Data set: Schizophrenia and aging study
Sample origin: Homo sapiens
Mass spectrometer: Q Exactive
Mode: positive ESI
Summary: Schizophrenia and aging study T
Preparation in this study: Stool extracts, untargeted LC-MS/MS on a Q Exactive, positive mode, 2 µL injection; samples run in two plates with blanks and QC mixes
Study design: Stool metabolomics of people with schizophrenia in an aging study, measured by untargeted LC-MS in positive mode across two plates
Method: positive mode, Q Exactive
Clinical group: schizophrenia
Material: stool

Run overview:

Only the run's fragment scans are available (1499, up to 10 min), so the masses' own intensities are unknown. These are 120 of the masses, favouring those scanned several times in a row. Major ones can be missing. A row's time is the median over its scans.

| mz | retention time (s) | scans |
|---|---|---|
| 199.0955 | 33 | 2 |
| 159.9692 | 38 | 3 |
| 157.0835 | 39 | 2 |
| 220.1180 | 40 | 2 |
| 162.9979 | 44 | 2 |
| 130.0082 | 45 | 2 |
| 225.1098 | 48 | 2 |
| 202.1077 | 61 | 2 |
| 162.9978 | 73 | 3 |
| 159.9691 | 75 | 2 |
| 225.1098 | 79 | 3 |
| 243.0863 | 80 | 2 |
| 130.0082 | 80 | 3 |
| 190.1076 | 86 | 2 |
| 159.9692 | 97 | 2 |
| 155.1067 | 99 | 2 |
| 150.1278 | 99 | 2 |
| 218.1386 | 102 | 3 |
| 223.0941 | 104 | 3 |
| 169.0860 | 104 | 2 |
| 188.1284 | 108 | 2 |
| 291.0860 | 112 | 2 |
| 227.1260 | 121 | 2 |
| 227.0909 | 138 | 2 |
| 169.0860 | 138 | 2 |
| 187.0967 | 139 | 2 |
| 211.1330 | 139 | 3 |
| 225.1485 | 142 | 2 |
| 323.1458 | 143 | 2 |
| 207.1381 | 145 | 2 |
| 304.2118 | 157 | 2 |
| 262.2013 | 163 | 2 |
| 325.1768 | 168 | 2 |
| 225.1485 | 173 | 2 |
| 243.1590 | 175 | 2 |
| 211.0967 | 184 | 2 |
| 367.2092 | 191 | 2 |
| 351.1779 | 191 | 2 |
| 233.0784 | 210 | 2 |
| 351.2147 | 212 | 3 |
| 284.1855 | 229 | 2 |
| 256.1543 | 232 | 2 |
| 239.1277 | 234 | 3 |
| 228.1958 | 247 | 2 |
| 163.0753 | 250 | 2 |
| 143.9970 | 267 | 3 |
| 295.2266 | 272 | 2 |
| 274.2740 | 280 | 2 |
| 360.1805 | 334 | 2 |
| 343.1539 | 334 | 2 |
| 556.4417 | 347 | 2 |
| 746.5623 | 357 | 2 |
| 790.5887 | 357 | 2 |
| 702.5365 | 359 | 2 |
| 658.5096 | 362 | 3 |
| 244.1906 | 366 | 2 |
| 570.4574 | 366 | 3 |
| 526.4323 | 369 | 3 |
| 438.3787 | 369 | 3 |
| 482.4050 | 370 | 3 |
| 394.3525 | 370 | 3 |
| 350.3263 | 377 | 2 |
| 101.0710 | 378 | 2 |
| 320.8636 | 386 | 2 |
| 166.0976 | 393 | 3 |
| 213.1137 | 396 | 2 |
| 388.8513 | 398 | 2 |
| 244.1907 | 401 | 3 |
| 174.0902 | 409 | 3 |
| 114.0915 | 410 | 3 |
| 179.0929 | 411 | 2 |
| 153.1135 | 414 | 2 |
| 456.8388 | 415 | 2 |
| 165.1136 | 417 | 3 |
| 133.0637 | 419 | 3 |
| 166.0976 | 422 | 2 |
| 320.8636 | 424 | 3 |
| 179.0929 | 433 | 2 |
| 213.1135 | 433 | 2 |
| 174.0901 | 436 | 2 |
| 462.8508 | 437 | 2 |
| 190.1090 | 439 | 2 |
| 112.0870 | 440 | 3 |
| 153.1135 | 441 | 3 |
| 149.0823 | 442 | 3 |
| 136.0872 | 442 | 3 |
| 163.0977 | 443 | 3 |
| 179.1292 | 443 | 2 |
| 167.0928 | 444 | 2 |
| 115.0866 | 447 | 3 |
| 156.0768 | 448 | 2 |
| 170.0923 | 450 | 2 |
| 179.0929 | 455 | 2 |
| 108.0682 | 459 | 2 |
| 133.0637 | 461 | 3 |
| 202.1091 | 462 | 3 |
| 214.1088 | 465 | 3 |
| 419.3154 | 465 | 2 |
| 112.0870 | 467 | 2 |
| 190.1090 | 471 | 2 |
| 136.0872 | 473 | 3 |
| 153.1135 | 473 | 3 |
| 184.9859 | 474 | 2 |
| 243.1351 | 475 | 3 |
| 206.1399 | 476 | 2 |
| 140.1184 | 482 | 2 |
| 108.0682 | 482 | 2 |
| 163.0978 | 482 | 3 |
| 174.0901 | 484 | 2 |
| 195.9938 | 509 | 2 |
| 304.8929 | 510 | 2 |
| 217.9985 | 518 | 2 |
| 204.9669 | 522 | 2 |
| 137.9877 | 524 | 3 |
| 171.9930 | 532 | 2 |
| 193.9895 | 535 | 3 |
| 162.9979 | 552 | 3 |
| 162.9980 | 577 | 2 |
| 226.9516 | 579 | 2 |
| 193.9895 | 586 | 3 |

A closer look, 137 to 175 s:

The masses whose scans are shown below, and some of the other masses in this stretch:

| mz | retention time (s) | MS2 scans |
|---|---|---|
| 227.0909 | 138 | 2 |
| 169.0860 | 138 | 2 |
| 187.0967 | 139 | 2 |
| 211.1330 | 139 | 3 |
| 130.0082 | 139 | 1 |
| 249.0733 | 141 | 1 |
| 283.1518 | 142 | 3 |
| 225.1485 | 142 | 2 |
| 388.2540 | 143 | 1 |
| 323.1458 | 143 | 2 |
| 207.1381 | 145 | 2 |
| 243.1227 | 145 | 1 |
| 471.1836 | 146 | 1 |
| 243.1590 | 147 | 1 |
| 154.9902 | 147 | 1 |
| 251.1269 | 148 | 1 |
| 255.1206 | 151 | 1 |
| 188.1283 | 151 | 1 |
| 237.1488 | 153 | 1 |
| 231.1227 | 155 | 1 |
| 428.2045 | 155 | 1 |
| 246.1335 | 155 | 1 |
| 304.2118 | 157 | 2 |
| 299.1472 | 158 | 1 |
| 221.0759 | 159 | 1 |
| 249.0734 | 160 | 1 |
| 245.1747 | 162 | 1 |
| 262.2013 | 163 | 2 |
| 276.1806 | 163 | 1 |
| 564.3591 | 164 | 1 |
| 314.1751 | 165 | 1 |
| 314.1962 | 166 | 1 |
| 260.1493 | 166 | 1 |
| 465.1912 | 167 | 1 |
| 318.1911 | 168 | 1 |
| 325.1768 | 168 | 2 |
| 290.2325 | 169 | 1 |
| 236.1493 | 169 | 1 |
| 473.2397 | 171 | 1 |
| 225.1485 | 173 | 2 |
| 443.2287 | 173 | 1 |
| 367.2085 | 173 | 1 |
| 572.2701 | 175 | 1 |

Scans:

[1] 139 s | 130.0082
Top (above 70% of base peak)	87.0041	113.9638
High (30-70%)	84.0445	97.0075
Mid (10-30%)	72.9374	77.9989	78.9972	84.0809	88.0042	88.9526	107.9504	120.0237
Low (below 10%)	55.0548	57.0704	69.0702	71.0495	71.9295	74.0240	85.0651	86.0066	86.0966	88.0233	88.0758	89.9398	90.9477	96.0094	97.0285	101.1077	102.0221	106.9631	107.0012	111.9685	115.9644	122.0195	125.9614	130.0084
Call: No annotation.

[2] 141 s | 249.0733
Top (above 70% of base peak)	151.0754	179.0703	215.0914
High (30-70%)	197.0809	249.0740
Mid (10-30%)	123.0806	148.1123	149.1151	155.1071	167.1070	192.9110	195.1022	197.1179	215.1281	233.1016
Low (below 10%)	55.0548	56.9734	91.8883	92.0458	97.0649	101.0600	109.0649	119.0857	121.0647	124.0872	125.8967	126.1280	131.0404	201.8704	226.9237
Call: The ion is C11H14NaO5+. This ion alone may not settle the call.

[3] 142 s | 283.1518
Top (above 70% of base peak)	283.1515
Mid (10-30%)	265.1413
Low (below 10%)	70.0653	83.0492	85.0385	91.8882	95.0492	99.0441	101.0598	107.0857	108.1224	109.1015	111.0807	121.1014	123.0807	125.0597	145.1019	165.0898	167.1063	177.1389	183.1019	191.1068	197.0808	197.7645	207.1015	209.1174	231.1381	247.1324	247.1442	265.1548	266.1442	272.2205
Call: Precursor loses H2O to 265.1413. Ion C13H24NaO5+, likely [M+Na]+ of C13H24O5; structure open.

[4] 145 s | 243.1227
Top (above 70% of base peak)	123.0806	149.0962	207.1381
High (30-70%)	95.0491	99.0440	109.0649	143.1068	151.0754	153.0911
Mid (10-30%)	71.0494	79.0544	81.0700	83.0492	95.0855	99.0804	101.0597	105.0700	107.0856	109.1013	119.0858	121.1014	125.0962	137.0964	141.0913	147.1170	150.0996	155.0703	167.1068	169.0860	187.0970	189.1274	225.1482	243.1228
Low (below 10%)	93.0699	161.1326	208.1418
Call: Precursor loses C6H10O5 to 81.0700. Ion C12H19O5+, likely [M+H]+ of C12H18O5; structure open.

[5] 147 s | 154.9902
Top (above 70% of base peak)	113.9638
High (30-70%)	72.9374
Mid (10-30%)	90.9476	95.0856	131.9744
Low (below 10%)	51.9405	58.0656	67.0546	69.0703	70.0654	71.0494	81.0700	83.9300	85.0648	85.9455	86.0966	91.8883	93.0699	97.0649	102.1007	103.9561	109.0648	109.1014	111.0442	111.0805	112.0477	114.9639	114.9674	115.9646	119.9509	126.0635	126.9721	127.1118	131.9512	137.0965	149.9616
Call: Likely iron adduct ion: FeC4H7N2O+.

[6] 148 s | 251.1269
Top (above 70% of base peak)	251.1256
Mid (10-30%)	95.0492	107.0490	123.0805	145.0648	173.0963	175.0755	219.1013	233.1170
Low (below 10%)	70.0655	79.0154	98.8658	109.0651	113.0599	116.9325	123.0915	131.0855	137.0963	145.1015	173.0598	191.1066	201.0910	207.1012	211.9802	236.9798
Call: Precursor loses H2O to 233.1170, CH4O to 219.1013, C2H4O2 to 191.1066. By mass alone: 145.1015 C11H13+, 123.0805 C8H11O+, 107.0490 C7H7O+, 95.0492 C6H7O+, 70.0655 C4H8N+. Often a marker: 70.0655 (proline immonium); isomers are possible. Tentative formulas, best first: C9H20ClN4O2+, score 0.18.

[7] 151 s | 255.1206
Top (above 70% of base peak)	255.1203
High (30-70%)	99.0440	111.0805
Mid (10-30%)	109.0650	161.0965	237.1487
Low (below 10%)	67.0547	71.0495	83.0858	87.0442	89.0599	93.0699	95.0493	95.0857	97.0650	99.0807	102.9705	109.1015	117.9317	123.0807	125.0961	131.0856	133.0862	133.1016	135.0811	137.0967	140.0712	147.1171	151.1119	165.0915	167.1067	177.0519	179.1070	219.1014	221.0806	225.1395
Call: By mass alone: 111.0805 C7H11O+, 99.0440 C5H7O2+, 97.0650 C6H9O+, 89.0599 C4H9O2+, 71.0495 C4H7O+. Often a marker: 89.0599 (polyethylene glycol unit); isomers are possible.

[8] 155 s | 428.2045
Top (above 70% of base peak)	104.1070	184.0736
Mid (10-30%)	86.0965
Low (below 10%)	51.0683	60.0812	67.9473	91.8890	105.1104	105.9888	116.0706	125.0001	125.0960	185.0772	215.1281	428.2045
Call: Peaks explained: 184.0736 C5H15NO4P+, 104.1070 C5H14NO+. Likely the lipid LPC 9:1;O2 (C17H34NO9P, [M+H]+).

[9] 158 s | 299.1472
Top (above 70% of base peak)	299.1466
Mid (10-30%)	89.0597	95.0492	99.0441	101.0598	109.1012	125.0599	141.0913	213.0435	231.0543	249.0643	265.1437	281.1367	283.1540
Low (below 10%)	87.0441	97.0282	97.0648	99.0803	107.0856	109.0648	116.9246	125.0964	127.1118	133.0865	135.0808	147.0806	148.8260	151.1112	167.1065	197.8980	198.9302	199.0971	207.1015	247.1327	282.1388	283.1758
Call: Precursor loses H2O to 281.1367. By mass alone: 125.0599 C7H9O2+, 109.1012 C8H13+, 99.0441 C5H7O2+, 95.0492 C6H7O+, 89.0597 C4H9O2+. Often a marker: 89.0597 (polyethylene glycol unit); isomers are possible.

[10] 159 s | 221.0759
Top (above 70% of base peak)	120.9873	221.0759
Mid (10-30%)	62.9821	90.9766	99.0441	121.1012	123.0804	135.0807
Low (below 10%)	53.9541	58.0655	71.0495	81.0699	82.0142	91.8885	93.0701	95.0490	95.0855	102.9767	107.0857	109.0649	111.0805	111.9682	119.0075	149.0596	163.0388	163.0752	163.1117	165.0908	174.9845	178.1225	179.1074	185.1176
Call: By mass alone: 135.0807 C9H11O+, 121.1012 C9H13+, 107.0857 C8H11+, 93.0701 C7H9+, 81.0699 C6H9+.

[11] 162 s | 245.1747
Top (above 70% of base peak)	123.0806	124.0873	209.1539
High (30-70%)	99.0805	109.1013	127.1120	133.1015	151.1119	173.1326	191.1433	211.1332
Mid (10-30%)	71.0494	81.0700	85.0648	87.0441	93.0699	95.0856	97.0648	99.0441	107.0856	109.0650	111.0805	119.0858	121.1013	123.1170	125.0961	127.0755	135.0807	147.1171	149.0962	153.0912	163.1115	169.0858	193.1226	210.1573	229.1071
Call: Precursor loses 2 H2O to 209.1539, 3 H2O to 191.1433. Ion C13H25O4+, likely [M+H]+ of C13H24O4; structure open.

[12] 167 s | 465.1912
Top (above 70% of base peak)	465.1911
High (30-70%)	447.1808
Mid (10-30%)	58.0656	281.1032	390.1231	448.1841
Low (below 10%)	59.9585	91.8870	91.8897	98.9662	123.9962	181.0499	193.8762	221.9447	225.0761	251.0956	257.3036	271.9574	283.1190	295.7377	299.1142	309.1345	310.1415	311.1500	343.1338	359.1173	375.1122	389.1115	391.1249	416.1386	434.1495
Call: Precursor loses H2O to 447.1808, CH5N to 434.1495. Ion formula probably C20H29N6O5S+.
Ranked candidates for C20H28N6O5S [M+H]+: CCOc1ccc(S(=O)(=O)NCCNC)cc1-c1nc2c(CCCO)nn(C)c2c(=O)[nH]1, p=0.35; none of these, p=0.65

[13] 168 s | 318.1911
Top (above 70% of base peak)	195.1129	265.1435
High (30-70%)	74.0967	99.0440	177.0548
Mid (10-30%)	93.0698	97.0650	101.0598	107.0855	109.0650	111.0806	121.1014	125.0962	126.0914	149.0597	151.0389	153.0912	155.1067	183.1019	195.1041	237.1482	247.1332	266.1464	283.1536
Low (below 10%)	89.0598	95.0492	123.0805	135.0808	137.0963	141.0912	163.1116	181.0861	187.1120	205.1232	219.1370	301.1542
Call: Precursor loses H2O + NH3 to 283.1536. Fragments: 265.1435 C15H21O4+, 99.0440 C5H7O2+. Ion formula probably C15H28NO6+.

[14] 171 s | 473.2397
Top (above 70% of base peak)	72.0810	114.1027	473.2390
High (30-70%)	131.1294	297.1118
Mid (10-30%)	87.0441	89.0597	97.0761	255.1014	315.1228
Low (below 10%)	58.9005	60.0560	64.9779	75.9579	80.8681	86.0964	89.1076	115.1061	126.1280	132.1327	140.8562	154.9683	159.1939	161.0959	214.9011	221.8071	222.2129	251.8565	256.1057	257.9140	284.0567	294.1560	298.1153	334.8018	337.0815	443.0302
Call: Assigned ions: 297.1118 C18H17O4+, 255.1014 C16H15O3+, 131.1294 C5H15N4+, 114.1027 C5H12N3+, 87.0441 C4H7O2+, 72.0810 C4H10N+. Ion C24H33N4O6+, likely [M+H]+ of C24H32N4O6; structure open.

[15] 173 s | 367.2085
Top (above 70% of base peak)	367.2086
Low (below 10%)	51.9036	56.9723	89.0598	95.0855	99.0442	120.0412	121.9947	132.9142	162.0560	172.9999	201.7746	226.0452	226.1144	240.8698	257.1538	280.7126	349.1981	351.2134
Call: Precursor loses H2O to 349.1981. Ion formula probably C18H32NaO6+. This scan alone may not settle the call.

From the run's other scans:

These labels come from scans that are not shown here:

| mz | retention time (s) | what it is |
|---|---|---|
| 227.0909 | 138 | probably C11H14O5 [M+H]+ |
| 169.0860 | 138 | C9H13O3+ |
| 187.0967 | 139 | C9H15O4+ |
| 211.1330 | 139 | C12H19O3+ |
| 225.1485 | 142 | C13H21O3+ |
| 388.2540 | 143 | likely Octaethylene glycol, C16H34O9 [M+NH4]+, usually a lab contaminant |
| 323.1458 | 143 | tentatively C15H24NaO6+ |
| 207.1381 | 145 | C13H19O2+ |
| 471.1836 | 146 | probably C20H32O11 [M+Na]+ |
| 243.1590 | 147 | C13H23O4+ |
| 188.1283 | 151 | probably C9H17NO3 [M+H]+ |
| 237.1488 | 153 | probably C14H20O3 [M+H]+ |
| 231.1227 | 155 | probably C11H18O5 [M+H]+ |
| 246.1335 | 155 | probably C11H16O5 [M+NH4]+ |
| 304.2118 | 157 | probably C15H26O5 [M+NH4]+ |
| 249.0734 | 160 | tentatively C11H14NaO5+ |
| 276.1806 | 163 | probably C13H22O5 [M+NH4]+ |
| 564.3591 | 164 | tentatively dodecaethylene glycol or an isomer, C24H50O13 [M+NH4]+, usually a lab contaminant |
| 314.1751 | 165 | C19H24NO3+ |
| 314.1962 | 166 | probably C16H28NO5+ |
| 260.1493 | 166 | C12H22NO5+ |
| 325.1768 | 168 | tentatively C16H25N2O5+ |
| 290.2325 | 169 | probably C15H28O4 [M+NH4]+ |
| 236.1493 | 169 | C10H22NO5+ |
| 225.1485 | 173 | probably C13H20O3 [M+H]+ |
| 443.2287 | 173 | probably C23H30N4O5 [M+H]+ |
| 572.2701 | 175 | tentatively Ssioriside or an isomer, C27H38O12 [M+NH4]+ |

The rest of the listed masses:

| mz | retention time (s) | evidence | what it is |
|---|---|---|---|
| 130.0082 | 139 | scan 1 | unknown |
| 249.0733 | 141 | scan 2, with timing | probably [M+Na]+ of the molecule that gives 227.0909 (C11H14O5) |
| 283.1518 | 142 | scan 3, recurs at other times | probably C13H24O5 [M+Na]+ (perhaps background, or a peak's tail) |
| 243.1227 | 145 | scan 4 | probably C12H18O5 [M+H]+ |
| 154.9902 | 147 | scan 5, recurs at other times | probably an iron adduct ion (perhaps background, or a peak's tail) |
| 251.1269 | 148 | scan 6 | unknown |
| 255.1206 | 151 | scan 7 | unknown |
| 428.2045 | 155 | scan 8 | likely LPC 9:1;O2, C17H34NO9P [M+H]+ |
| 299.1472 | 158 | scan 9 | unknown |
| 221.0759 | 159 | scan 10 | unknown |
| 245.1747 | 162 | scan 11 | probably C13H24O4 [M+H]+ |
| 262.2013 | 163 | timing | probably [M+NH4]+ of the molecule that gives 245.1747 (C13H24O4) |
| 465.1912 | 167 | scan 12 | tentatively C20H29N6O5S+ |
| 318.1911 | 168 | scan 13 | tentatively C15H28NO6+ |
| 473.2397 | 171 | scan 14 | probably C24H32N4O6 [M+H]+ |
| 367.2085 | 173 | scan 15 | tentatively C18H32NaO6+ |

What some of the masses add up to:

- At 138 s, 2 masses probably come from one molecule, C11H14O5: 227.0909 [M+H]+ and 249.0733 [M+Na]+.
- At 162 s, 2 masses probably come from one molecule, C13H24O4: 245.1747 [M+H]+ and 262.2013 [M+NH4]+.